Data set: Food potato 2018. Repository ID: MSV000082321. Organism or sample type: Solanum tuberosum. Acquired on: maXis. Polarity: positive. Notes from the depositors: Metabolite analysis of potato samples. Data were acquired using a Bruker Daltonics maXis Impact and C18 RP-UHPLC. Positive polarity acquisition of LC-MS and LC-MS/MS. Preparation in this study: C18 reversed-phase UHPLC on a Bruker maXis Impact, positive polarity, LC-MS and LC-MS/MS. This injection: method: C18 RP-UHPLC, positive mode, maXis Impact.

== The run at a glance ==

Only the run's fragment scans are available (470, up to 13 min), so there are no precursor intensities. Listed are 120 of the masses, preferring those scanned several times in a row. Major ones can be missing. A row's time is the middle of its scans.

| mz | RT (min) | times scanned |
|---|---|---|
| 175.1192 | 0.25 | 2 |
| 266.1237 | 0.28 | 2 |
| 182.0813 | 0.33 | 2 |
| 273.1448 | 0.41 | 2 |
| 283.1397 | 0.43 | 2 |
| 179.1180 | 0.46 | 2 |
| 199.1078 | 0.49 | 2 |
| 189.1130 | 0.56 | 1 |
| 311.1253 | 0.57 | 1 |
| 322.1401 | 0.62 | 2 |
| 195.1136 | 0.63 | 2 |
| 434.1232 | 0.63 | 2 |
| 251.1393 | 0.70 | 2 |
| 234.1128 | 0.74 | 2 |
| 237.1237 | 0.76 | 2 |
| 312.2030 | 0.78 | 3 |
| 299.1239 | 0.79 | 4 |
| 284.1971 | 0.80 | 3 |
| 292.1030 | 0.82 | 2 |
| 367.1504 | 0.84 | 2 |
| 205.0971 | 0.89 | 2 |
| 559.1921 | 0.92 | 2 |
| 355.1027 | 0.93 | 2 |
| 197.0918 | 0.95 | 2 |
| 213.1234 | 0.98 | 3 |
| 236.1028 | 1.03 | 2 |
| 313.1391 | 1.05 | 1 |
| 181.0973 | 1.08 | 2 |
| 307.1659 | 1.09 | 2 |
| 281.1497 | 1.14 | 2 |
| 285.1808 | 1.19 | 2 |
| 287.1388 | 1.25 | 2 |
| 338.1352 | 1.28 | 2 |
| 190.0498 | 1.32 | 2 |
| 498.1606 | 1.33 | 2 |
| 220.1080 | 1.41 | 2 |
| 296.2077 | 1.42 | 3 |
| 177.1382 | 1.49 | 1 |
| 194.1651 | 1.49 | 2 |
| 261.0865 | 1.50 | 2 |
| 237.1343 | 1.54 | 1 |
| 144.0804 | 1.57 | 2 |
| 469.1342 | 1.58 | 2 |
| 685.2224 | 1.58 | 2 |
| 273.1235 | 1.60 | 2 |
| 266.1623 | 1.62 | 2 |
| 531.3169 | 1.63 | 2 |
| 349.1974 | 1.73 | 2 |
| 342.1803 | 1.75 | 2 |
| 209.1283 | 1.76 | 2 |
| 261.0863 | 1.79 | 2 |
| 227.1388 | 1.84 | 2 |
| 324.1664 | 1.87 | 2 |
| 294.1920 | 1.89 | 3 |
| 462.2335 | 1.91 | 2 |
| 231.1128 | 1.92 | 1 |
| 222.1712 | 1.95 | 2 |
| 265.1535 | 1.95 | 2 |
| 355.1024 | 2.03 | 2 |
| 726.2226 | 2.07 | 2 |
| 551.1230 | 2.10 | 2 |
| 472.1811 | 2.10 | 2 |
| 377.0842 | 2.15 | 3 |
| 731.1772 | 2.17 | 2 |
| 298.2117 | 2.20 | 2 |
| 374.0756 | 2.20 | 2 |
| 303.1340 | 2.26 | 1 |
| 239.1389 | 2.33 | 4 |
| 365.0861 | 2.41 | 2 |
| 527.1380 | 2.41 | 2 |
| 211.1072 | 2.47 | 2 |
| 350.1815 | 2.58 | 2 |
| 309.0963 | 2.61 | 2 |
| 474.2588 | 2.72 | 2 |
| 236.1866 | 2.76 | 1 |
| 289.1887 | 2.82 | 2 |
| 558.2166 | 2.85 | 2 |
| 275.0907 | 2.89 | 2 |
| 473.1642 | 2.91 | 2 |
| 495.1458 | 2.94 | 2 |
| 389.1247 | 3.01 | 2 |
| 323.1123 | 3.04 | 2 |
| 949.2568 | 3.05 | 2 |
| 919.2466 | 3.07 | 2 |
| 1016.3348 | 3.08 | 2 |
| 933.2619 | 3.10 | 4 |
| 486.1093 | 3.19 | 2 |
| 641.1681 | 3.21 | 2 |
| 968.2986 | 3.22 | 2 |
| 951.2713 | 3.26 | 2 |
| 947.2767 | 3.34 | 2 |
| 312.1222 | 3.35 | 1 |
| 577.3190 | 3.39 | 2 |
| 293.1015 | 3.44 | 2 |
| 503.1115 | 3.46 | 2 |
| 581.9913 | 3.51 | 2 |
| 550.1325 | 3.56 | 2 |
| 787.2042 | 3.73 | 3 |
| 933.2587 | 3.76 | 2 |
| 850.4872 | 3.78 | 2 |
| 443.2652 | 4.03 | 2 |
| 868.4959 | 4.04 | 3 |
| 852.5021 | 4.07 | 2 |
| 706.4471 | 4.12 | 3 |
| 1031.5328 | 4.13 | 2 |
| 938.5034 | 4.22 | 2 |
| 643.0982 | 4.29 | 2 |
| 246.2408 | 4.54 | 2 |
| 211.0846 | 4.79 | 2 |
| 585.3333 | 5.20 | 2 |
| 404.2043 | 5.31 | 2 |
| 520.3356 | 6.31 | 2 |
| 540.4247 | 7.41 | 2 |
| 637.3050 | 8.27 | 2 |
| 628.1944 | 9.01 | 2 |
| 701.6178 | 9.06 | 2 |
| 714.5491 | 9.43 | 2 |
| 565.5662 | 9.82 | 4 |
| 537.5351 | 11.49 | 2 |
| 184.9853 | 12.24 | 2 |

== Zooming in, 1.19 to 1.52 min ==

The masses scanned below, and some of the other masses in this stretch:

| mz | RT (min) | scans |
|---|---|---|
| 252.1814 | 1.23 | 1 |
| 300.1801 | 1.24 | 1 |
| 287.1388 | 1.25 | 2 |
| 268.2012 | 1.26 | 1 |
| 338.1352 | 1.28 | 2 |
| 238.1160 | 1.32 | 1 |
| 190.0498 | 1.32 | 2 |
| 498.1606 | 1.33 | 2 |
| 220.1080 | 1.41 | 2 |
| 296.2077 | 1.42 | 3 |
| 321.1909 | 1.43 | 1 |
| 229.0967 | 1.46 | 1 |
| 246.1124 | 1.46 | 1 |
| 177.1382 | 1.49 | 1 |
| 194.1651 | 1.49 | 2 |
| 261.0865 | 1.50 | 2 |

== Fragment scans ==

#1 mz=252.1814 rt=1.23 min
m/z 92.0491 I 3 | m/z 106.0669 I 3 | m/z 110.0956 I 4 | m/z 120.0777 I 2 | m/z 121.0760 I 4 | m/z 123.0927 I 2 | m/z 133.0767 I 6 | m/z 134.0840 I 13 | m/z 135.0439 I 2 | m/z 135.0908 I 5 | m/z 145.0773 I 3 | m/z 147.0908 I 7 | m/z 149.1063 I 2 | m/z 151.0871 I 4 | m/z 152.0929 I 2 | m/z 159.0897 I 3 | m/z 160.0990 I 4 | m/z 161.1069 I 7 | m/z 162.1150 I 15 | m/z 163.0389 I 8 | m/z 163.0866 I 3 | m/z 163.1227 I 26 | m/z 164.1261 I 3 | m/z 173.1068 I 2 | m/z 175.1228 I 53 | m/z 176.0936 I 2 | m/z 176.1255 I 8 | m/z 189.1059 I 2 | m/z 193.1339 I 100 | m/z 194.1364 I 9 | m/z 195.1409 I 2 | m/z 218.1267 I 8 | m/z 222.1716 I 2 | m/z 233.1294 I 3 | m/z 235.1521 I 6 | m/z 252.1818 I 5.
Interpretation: Likely formula C12H21N5O ([M+H]+, ion C12H22N5O+). Confidence 0.92.
Fragment ions: 110.0956 C7H12N+ | 121.0760 C7H9N2+ | 133.0767 C8H9N2+ | 134.0840 C8H10N2+• | 135.0908 C8H11N2+ | 147.0908 C9H11N2+ | 161.1069 C10H13N2+ loss of C2H9N3O | 162.1150 C10H14N2+• | 163.1227 C10H15N2+ loss of C2H7N3O | 175.1228 C11H15N2+ loss of CH7N3O | 193.1339 C11H17N2O+ loss of CH5N3 | 252.1818 C12H22N5O+ (precursor)

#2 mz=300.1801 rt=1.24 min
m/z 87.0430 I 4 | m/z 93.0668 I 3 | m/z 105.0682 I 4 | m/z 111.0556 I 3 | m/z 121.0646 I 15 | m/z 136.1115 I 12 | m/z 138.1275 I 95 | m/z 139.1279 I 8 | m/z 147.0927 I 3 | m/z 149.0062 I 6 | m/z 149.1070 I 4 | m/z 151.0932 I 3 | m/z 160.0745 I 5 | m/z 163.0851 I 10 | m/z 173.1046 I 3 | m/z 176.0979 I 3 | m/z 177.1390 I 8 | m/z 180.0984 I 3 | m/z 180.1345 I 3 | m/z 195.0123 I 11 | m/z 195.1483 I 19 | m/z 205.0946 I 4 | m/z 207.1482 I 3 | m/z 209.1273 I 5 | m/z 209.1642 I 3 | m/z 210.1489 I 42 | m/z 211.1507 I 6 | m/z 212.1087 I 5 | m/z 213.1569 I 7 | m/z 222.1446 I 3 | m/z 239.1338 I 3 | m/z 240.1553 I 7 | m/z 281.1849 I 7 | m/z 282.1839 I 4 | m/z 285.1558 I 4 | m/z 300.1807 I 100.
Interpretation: Neutral losses: C6H10O5 to 138.1275. By mass alone: 138.1275 C9H16N+, 136.1115 C9H14N+. Formula: undetermined. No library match.

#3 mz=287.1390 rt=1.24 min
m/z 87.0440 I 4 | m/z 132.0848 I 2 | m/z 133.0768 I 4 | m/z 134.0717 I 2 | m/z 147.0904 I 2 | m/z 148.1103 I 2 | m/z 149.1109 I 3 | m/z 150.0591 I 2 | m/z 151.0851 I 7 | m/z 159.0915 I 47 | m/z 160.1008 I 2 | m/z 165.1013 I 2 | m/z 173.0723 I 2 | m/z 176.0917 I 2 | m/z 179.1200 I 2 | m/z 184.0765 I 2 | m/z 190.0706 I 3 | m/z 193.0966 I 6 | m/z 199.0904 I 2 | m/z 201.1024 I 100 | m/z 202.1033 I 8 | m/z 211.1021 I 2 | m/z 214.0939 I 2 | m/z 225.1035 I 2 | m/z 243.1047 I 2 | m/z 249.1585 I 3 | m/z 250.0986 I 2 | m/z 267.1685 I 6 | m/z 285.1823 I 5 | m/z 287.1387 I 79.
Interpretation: Likely formula C16H18N2O3 ([M+H]+, ion C16H19N2O3+). Confidence 0.73.
Fragment ions: 133.0768 C8H9N2+ | 151.0851 C8H11N2O+ | 159.0915 C10H11N2+ | 193.0966 C10H13N2O2+ loss of C6H6O | 201.1024 C12H13N2O+ loss of C4H6O2 | 287.1387 C16H19N2O3+ (precursor)

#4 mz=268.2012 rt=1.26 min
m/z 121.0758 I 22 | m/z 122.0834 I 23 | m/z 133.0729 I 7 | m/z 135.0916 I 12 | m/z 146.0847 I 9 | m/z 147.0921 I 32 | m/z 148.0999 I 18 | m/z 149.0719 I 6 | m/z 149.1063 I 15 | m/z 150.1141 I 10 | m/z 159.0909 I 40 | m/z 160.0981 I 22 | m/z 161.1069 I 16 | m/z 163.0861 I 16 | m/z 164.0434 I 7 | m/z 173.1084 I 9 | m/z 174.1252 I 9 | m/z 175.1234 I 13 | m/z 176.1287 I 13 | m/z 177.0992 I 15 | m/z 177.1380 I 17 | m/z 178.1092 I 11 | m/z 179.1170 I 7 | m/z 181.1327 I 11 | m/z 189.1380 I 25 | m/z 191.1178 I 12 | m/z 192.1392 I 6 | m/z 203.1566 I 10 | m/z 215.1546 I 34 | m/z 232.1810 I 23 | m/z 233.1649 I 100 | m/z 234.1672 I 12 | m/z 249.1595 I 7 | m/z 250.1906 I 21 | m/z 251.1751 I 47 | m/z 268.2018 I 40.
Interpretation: Likely formula C14H25N3O2 ([M+H]+, ion C14H26N3O2+). Confidence 0.85.
Fragment ions: 121.0758 C7H9N2+ | 122.0834 C7H10N2+• | 135.0916 C8H11N2+ | 147.0921 C9H11N2+ | 148.0999 C9H12N2+• | 149.1063 C9H13N2+ | 173.1084 C11H13N2+ | 175.1234 C11H15N2+ | 177.1380 C11H17N2+ loss of C3H9NO2 | 178.1092 C10H14N2O+• | 179.1170 C10H15N2O+ loss of C4H11NO | 181.1327 C10H17N2O+ loss of C4H9NO | 189.1380 C12H17N2+ | 191.1178 C11H15N2O+ | 192.1392 C12H18NO+ loss of C2H8N2O | 215.1546 C14H19N2+ loss of 2 H2O + NH3 | 232.1810 C14H22N3+ loss of 2 H2O | 233.1649 C14H21N2O+ loss of H2O + NH3 | 250.1906 C14H24N3O+ loss of H2O | 251.1751 C14H23N2O2+ loss of NH3 | 268.2018 C14H26N3O2+ (precursor)

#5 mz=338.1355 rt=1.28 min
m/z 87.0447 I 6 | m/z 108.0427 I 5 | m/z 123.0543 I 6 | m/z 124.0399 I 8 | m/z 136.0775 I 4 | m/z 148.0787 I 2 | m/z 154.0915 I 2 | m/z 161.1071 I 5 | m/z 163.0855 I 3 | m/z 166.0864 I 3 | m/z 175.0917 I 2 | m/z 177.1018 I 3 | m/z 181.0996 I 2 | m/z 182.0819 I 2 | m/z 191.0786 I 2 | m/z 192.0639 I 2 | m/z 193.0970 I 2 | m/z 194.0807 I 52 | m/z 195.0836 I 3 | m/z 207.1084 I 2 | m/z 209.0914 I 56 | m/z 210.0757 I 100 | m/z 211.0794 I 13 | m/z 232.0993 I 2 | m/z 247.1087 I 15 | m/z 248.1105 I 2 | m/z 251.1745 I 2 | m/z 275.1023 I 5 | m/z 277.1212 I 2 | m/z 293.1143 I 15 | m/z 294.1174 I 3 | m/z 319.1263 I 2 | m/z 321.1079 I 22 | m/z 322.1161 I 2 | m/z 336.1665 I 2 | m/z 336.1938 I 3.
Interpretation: The ion is C15H20N3O6+. Confidence 0.97.
Fragment ions: 87.0447 C4H7O2+ | 123.0543 C6H7N2O+ | 124.0399 C6H6NO2+ | 161.1071 C10H13N2+ | 194.0807 C10H12NO3+ | 209.0914 C10H13N2O3+ | 210.0757 C10H12NO4+ | 247.1087 C13H15N2O3+ loss of C2H5NO3 | 275.1023 C14H15N2O4+ loss of CH5NO2 | 293.1143 C14H17N2O5+ loss of CH3NO | 321.1079 C15H17N2O6+ loss of NH3

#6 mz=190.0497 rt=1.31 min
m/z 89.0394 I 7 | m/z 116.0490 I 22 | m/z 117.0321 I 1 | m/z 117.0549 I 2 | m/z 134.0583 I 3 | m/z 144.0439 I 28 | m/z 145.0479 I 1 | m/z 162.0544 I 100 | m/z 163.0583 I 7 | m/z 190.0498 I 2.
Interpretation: Kynurenic acid, C10H7NO3, [M+H]+, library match (level 2). SMILES O=C(O)c1cc(=O)c2ccccc2[nH]1 The spectrum does not separate it from 1-oxo-1,2-dihydroisoquinoline-3-carboxylic acid (O=C(O)c1cc2ccccc2c(=O)[nH]1). Belongs to Organoheterocyclic compounds > Quinolines and derivatives.
Fragment ions: 89.0394 C7H5+ | 116.0490 C8H6N+ loss of C2H2O3 | 117.0321 C8H5O+ loss of C2H3NO2 | 144.0439 C9H6NO+ loss of CH2O2 | 162.0544 C9H8NO2+ loss of CO | 190.0498 C10H8NO3+ (precursor)

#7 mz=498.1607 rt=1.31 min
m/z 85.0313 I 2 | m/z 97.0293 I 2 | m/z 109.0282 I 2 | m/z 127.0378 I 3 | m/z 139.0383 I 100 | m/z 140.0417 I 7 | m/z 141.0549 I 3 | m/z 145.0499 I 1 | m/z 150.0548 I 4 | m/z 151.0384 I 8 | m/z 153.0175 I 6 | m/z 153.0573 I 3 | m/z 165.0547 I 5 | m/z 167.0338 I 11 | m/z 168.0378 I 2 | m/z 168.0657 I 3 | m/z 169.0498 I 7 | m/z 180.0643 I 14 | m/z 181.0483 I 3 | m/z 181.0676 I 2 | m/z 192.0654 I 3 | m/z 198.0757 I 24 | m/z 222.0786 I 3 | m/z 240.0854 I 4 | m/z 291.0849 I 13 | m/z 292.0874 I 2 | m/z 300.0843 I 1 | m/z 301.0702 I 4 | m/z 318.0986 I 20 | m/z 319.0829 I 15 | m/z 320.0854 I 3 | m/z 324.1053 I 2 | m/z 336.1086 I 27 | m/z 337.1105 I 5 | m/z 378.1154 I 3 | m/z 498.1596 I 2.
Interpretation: Likely formula C22H27NO12 ([M+H]+, ion C22H28NO12+). Confidence 0.92. Likely class: Flavonoids.
Fragment ions: 139.0383 C7H7O3+ | 150.0548 C8H8NO2+ | 151.0384 C8H7O3+ | 153.0175 C7H5O4+ | 165.0547 C9H9O3+ | 167.0338 C8H7O4+ | 169.0498 C8H9O4+ | 180.0643 C9H10NO3+ | 198.0757 C9H12NO4+ | 291.0849 C15H15O6+ | 318.0986 C16H16NO6+ | 336.1086 C16H18NO7+ | 498.1596 C22H28NO12+ (precursor)

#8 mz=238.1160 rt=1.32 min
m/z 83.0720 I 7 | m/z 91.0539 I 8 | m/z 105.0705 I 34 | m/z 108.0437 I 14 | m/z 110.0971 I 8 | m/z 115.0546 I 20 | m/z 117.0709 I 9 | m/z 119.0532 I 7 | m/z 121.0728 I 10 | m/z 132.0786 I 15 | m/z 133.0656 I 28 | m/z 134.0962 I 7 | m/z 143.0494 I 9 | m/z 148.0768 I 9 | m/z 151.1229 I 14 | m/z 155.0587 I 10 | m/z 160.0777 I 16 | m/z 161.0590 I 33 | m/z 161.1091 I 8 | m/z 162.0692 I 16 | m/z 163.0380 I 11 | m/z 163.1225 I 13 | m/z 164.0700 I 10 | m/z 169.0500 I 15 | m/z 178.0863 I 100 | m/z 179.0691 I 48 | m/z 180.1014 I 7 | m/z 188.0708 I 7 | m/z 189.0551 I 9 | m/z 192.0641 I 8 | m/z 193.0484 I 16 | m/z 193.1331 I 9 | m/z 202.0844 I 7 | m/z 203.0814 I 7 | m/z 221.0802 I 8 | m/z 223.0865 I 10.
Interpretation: By mass alone: 110.0971 C7H12N+. Formula: undetermined. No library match.

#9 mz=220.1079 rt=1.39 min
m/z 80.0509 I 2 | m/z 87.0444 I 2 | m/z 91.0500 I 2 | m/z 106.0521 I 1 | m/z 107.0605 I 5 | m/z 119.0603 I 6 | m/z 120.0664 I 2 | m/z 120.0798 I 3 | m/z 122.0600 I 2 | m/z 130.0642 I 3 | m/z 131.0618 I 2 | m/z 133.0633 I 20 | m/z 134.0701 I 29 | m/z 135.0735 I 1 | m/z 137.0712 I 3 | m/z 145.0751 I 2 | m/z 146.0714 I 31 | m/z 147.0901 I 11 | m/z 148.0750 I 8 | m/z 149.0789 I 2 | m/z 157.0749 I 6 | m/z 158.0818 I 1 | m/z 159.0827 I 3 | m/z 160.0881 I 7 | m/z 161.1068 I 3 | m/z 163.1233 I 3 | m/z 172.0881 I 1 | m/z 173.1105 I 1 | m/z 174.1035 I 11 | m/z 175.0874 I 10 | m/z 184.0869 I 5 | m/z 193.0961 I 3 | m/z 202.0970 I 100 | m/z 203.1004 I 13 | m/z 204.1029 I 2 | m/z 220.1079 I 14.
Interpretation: Likely formula C11H13N3O2 ([M+H]+, ion C11H14N3O2+). Confidence 0.98.
Fragment ions: 107.0605 C6H7N2+ | 119.0603 C7H7N2+ | 133.0633 C7H7N3+• | 134.0701 C7H8N3+ loss of C4H6O2 | 146.0714 C8H8N3+ loss of C3H6O2 | 157.0749 C10H9N2+ loss of CH5NO2 | 174.1035 C10H12N3+ loss of CH2O2 | 175.0874 C10H11N2O+ loss of CH3NO | 184.0869 C11H10N3+ loss of 2 H2O | 202.0970 C11H12N3O+ loss of H2O | 220.1079 C11H14N3O2+ (precursor)

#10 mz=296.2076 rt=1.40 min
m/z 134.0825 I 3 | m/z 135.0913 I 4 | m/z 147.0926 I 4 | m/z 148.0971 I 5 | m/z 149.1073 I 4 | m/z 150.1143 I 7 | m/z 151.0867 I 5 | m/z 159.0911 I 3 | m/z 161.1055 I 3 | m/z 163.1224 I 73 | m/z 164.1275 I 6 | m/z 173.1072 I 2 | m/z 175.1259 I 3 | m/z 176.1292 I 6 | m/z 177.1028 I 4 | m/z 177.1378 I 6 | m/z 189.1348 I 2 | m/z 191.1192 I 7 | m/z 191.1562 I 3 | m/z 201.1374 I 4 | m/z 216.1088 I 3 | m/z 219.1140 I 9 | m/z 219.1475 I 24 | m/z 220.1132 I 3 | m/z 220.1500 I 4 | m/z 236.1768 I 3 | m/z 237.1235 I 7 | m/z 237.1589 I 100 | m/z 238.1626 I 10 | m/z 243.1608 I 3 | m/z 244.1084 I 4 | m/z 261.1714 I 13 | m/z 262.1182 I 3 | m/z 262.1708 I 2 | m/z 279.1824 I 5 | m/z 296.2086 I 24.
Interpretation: Neutral losses: H2O + NH3 to 261.1714. By mass alone: 163.1224 C10H15N2+, 148.0971 C6H14NO3+. Ranked ion formulas (unconfirmed): C14H26N5O2+, score 0.19. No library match.

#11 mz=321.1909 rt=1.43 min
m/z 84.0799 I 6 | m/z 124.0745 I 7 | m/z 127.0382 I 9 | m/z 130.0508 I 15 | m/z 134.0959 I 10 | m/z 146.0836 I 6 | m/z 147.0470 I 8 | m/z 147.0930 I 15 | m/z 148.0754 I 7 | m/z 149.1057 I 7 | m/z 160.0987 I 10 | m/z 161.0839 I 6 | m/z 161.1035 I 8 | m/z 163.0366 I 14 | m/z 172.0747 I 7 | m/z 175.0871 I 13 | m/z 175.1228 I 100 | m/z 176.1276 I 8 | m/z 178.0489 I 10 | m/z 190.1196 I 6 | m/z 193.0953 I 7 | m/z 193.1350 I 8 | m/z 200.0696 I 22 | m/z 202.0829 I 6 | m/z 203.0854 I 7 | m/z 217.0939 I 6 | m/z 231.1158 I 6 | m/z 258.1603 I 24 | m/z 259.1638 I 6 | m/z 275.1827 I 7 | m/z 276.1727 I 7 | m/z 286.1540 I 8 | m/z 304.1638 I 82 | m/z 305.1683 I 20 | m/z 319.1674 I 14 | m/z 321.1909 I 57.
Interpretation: Neutral losses: NH3 to 304.1638. Ranked ion formulas (unconfirmed): C16H25N4O3+, score 0.86. The first would be C16H24N4O3 as [M+H]+. If C16H25N4O3+: peaks explained: 304.1638 C16H22N3O3+, 286.1540 C16H20N3O2+, 258.1603 C15H20N3O+, 190.1196 C7H16N3O3+, 178.0489 C9H8NO3+, 175.1228 C11H15N2+, 175.0871 C10H11N2O+, 172.0747 C11H10NO+, 161.1035 C5H13N4O2+, 148.0754 C9H10NO+, 134.0959 C9H12N+, 130.0508 C5H8NO3+, 127.0382 C6H7O3+, 124.0745 C7H10NO+, 84.0799 C5H10N+. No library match.

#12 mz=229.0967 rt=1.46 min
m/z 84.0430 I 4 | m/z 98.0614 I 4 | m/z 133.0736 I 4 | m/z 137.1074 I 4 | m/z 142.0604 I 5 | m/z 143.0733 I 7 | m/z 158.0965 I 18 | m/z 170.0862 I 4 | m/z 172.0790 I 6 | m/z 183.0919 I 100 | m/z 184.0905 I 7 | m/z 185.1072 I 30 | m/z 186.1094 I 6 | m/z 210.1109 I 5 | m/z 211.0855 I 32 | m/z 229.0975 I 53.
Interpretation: Likely formula C13H12N2O2 ([M+H]+, ion C13H13N2O2+). Confidence 0.96.
Fragment ions: 84.0430 C4H6NO+ | 158.0965 C11H12N+ loss of C2HNO2 | 183.0919 C12H11N2+ loss of CH2O2 | 185.1072 C12H13N2+ loss of CO2 | 211.0855 C13H11N2O+ loss of H2O | 229.0975 C13H13N2O2+ (precursor)

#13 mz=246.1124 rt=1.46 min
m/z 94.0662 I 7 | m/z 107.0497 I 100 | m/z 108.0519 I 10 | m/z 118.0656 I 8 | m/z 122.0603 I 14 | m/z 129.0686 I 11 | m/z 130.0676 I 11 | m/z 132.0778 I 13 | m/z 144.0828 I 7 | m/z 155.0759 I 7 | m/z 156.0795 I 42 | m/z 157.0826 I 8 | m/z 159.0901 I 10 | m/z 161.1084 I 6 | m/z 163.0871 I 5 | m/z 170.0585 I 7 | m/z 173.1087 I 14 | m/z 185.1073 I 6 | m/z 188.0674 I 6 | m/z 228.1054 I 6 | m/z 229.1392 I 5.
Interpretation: Ion formula probably C14H16NO3+. This scan alone may not settle the call. Confidence 0.84.
Fragment ions: 107.0497 C7H7O+ | 118.0656 C8H8N+ | 122.0603 C7H8NO+ | 129.0686 C10H9+ | 156.0795 C11H10N+ loss of C3H6O3 | 170.0585 C11H8NO+ loss of C3H8O2

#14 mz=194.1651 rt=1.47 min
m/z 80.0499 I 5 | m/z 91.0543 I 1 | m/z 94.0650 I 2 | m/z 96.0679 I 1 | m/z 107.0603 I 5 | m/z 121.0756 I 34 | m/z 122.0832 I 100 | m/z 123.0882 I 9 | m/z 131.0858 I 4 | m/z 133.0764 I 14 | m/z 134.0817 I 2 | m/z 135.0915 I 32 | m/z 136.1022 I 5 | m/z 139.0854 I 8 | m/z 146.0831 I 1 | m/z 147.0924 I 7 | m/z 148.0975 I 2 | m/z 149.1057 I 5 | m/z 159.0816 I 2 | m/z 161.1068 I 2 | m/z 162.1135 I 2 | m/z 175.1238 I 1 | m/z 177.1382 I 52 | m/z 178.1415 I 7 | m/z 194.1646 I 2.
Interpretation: Likely formula C11H19N3 ([M+H]+, ion C11H20N3+). Confidence 0.99.
Fragment ions: 80.0499 C5H6N+ | 107.0603 C6H7N2+ loss of C5H13N | 121.0756 C7H9N2+ loss of C4H11N | 122.0832 C7H10N2+• | 135.0915 C8H11N2+ loss of C3H9N | 177.1382 C11H17N2+ loss of NH3 | 194.1646 C11H20N3+ (precursor)

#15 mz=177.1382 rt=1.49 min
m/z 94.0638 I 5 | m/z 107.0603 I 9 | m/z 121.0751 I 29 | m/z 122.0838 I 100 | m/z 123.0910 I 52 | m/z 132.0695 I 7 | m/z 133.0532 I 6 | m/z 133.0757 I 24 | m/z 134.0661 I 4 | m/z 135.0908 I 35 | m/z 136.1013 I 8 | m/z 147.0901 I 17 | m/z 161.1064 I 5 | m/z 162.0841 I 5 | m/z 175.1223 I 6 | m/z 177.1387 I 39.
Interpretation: Comes out with scan 14, and the two masses fit one molecule, C11H19N3, as [M+H]+ there and [M+H-NH3]+ here. So this ion is probably C11H17N2+.
Fragment ions: 94.0638 C6H8N+ loss of C5H9N | 107.0603 C6H7N2+ loss of C5H10 | 121.0751 C7H9N2+ loss of C4H8 | 122.0838 C7H10N2+• | 123.0910 C7H11N2+ loss of C4H6 | 133.0757 C8H9N2+ loss of C3H8 | 135.0908 C8H11N2+ loss of C3H6 | 161.1064 C10H13N2+ loss of CH4 | 177.1387 C11H17N2+ (precursor)

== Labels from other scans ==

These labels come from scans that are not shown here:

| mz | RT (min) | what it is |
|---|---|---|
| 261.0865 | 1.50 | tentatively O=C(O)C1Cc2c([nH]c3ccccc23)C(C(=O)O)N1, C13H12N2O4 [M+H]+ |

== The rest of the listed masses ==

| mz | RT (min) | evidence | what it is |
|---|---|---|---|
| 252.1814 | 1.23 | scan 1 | probably C12H21N5O [M+H]+ |
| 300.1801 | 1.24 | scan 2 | no label |
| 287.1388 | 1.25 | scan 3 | probably C16H18N2O3 [M+H]+ |
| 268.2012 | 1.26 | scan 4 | probably C14H25N3O2 [M+H]+ |
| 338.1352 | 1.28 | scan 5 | C15H20N3O6+ |
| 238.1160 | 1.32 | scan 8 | no label |
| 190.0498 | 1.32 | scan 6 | putatively Kynurenic acid or an isomer, C10H7NO3 [M+H]+ |
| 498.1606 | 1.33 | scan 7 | probably C22H27NO12 [M+H]+ |
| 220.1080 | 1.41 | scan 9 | probably C11H13N3O2 [M+H]+ |
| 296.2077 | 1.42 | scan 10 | no label |
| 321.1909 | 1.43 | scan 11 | no label |
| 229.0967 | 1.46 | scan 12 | probably C13H12N2O2 [M+H]+ |
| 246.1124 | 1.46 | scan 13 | tentatively C14H16NO3+ |
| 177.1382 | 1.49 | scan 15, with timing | probably [M+H-NH3]+ of the molecule that gives 194.1651 (C11H19N3) |
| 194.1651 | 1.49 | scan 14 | probably C11H19N3 [M+H]+ |

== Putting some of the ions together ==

- At 1.49 min, 2 masses probably come from one molecule, C11H19N3: 194.1651 [M+H]+ and 177.1382 [M+H-NH3]+.